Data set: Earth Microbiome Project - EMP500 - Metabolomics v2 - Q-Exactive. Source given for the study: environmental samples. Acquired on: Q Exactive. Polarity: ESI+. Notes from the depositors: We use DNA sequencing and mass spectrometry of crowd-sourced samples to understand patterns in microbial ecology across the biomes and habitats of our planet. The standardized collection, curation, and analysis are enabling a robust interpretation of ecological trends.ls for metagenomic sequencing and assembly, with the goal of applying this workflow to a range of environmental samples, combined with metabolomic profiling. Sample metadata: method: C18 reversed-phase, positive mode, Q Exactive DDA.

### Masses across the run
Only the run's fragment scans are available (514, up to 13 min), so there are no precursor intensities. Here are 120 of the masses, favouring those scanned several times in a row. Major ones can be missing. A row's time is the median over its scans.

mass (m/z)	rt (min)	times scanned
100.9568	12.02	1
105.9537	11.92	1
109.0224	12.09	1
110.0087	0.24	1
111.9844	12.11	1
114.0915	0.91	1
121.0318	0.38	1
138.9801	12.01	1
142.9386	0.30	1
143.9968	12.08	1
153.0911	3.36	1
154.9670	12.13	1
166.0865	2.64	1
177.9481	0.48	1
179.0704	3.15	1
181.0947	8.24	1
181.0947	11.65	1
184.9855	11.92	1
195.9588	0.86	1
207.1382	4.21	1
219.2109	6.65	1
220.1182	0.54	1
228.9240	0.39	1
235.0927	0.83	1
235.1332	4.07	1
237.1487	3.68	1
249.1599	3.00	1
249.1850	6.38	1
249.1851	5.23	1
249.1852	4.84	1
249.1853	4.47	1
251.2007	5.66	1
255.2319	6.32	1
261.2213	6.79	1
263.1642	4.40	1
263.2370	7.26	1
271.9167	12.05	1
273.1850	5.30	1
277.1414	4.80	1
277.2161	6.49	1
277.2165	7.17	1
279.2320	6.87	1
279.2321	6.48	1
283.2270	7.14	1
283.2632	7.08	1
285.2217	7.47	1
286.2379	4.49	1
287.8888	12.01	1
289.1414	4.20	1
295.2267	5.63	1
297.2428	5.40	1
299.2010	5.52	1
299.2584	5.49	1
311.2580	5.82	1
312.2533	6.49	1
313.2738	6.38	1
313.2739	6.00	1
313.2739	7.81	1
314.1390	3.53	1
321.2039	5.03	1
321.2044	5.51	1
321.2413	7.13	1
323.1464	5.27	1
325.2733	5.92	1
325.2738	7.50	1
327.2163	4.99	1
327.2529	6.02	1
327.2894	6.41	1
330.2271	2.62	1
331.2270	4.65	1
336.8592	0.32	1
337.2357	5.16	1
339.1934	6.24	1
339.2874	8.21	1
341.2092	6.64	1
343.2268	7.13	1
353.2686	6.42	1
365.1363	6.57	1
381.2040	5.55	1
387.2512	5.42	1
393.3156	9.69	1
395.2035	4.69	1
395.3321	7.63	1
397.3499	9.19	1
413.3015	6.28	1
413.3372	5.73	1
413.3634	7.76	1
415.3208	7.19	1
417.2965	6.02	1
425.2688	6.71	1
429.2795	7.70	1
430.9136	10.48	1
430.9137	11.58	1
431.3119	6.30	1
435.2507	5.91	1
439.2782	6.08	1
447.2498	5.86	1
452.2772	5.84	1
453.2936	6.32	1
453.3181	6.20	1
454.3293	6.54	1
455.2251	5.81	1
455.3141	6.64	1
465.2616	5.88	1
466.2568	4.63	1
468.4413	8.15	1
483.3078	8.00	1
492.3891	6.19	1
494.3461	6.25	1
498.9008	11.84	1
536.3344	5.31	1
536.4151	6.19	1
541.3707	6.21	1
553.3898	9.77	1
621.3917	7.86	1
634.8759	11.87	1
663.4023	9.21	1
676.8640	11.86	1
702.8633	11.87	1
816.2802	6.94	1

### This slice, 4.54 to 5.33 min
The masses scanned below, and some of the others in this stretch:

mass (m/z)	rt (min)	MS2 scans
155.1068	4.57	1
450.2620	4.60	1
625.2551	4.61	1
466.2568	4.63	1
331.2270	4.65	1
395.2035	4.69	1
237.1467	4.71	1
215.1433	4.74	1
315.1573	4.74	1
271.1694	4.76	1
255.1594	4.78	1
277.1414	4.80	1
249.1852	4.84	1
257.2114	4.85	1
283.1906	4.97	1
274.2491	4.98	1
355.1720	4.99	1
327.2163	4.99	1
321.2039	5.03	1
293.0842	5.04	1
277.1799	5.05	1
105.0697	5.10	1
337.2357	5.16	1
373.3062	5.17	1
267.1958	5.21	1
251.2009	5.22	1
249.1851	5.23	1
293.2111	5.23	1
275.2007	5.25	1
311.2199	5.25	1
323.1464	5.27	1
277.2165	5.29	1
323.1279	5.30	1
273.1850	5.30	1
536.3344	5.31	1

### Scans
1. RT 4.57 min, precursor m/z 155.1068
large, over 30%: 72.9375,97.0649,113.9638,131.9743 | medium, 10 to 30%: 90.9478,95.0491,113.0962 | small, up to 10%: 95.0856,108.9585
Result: Fragments: 113.0962 C7H13O+, 97.0649 C6H9O+, 95.0856 C7H11+, 95.0491 C6H7O+. Ion C9H15O2+, likely [M+H]+ of C9H14O2; structure open. Some main peaks are unassigned, so the spectrum may be mixed.

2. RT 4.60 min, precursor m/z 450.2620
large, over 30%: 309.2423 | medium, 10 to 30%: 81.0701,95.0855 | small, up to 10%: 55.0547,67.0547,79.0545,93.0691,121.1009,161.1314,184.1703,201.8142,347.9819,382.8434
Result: Assigned product ions: 309.2423 C19H33O3+, 81.0701 C6H9+. Level 3: LPE 16:2 | C21H40NO7P | [M+H]+.

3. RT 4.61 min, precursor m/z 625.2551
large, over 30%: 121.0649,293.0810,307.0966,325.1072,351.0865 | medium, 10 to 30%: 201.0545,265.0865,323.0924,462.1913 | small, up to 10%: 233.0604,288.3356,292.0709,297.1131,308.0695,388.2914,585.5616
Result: Likely Grossamide or its isomer, COc1cc(C2Oc3c(OC)cc(C=CC(=O)NCCc4ccc(O)cc4)cc3C2C(=O)NCCc2ccc(O)cc2)ccc1O or a close isomer (C36H36N2O8, [M+H]+).
Possible structures for C36H36N2O8 [M+H]+ (probability): 36% Grossamide or its isomer, COc1cc(C2Oc3c(OC)cc(C=CC(=O)NCCc4ccc(O)cc4)cc3C2C(=O)NCCc2ccc(O)cc2)ccc1O; 5% COc1cc(C=C(C(=O)NCCc2ccc(O)cc2)C(=Cc2ccc(O)c(OC)c2)C(=O)NCCc2ccc(O)cc2)ccc1O; 3% COc1cc(O)cc(C2Oc3c(OC)cc(C=CC(=O)NCCc4ccc(O)cc4)cc3C2C(=O)NCCc2ccc(O)cc2)c1; 56% other

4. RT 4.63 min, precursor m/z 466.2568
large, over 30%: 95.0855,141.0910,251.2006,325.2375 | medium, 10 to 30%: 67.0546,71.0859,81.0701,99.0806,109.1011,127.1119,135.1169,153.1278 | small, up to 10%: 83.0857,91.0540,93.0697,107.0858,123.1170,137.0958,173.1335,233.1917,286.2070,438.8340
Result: Fragment formulas: 325.2375 C19H33O4+, 141.0910 C8H13O2+. Ion formula C21H41NO8P+; adduct and structure open. Likely class: Glycerophospholipids.

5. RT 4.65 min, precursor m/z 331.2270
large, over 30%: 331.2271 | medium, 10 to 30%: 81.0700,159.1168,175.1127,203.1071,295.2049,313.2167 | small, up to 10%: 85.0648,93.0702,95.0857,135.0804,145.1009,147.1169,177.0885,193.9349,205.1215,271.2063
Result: Fragments: 313.2167 C21H29O2+, 159.1168 C12H15+, 81.0700 C6H9+. Ion formula C21H31O3+; adduct and structure open. Likely class: Steroids and steroid derivatives.

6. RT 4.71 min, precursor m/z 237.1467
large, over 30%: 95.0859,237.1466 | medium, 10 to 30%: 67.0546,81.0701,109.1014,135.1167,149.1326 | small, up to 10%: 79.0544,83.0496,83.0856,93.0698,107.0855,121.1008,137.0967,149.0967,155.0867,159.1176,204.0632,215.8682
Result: Ion C12H22NaO3+, likely [M+Na]+ of C12H22O3; structure open. A better scan would help confirm this.

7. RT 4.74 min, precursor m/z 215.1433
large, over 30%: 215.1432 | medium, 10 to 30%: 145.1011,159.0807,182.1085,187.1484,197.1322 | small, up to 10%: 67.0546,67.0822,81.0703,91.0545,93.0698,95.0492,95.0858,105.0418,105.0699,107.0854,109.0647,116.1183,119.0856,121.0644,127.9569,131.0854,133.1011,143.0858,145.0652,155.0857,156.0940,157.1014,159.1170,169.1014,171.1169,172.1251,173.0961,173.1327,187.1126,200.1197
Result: Ion formula C15H19O+; adduct and structure open. Likely class: Prenol lipids.

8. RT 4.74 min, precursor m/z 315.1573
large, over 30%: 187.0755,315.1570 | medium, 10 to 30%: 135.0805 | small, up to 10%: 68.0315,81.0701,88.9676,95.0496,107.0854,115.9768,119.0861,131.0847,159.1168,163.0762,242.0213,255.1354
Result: Assigned ions: 187.0755 C12H11O2+, 135.0805 C9H11O+. Ion formula probably C17H24NaO4+.
Possible structures for C17H24O4 [M+Na]+ (probability): 39% Trichodermin, CC(=O)OC1CC2OC3C=C(C)CCC3(C)C1(C)C21CO1; 7% CCCC1(C(=O)OCC)OC1c1ccc(OC(C)C)cc1; 3% CC(=O)OCC=C(C)CCC=C(C)CC1C=C(C)C(=O)O1; 51% other

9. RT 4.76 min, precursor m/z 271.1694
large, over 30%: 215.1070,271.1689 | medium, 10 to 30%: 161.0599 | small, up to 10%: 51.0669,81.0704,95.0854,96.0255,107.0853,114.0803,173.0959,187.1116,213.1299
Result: Assigned ions: 215.1070 C14H15O2+, 173.0959 C12H13O+, 161.0599 C10H9O2+. Ion formula C18H23O2+; adduct and structure open.

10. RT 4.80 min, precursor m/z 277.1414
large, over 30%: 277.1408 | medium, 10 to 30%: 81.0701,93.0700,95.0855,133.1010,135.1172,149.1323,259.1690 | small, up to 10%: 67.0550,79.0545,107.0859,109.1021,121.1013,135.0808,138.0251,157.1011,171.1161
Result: Assigned product ions: 135.1172 C10H15+, 95.0855 C7H11+, 93.0700 C7H9+, 81.0701 C6H9+. Ion C14H22NaO4+, likely [M+Na]+ of C14H22O4; structure open.

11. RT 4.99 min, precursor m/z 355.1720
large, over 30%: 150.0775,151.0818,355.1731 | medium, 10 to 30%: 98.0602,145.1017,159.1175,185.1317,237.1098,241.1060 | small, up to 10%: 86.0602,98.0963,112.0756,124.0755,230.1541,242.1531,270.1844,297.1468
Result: Assigned ions: 237.1098 C11H18NaO4+, 185.1317 C14H17+, 159.1175 C12H15+, 145.1017 C11H13+. Ion C16H28NaO7+, likely [M+Na]+ of C16H28O7; structure open.

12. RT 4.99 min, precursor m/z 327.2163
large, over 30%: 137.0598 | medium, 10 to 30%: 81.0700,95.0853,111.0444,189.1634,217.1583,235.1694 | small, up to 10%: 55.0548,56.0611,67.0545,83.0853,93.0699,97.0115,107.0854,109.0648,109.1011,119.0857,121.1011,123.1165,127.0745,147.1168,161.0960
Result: Ion formula probably C18H31O5+.

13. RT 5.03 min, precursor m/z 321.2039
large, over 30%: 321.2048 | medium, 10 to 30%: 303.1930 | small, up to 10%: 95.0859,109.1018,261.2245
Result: Fragment formulas: 303.1930 C17H28NaO3+, 109.1018 C8H13+, 95.0859 C7H11+. Ion formula probably C17H30NaO4+.

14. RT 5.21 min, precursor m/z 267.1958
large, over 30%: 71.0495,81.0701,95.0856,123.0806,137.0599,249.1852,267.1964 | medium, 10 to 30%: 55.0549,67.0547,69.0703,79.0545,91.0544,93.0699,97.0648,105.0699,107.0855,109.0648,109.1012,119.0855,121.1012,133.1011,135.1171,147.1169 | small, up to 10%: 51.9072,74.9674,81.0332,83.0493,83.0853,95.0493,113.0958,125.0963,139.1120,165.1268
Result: Fragment formulas: 249.1852 C16H25O2+, 137.0599 C8H9O2+. Ion C16H27O3+, likely [M+H]+ of C16H26O3; structure open.

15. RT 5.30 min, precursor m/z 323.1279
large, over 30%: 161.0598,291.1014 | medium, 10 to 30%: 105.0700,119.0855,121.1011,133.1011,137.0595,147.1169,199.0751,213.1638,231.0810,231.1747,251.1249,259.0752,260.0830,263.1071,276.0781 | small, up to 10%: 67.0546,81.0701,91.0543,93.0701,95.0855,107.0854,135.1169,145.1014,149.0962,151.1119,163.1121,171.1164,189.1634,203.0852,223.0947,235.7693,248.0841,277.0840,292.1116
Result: Assigned ions: 291.1014 C19H15O3+, 259.0752 C18H11O2+, 231.0810 C17H11O+, 161.0598 C10H9O2+, 137.0595 C8H9O2+, 133.1011 C10H13+. Ion formula C20H19O4+; adduct and structure open.

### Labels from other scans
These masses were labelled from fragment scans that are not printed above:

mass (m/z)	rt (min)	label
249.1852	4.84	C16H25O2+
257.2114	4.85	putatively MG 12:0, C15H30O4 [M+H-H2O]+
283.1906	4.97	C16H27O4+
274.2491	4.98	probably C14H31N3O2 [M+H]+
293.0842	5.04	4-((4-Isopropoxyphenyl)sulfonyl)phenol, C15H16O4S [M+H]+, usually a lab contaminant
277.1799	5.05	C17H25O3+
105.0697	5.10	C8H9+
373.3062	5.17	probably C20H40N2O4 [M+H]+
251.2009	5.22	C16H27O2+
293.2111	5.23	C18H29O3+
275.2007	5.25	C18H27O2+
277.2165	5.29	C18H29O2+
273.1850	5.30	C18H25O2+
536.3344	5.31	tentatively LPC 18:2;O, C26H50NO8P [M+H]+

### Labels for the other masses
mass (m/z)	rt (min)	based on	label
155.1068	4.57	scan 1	probably C9H14O2 [M+H]+ (the spectrum may be mixed)
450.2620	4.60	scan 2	LPE 16:2, C21H40NO7P [M+H]+
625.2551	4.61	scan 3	likely Grossamide or its isomer, C36H36N2O8 [M+H]+
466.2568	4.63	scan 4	C21H41NO8P+
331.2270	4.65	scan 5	C21H31O3+
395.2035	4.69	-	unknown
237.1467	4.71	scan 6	probably C12H22O3 [M+Na]+
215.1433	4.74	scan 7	C15H19O+
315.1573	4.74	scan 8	tentatively C17H24NaO4+
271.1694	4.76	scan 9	C18H23O2+
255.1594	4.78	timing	probably [M+H]+ of the molecule that gives 277.1414 (C14H22O4)
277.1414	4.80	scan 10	probably C14H22O4 [M+Na]+
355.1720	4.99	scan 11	probably C16H28O7 [M+Na]+
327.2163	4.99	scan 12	tentatively C18H31O5+
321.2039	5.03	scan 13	tentatively C17H30NaO4+
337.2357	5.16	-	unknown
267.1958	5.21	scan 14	probably C16H26O3 [M+H]+
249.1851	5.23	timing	probably [M+H-H2O]+ of the molecule that gives 267.1958 (C16H26O3)
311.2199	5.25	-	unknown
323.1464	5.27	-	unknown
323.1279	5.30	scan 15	C20H19O4+

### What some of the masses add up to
- At 4.80 min, 2 masses probably come from one molecule, C14H22O4: 277.1414 [M+Na]+ and 255.1594 [M+H]+.
- At 5.21 min, 2 masses probably come from one molecule, C16H26O3: 267.1958 [M+H]+ and 249.1851 [M+H-H2O]+.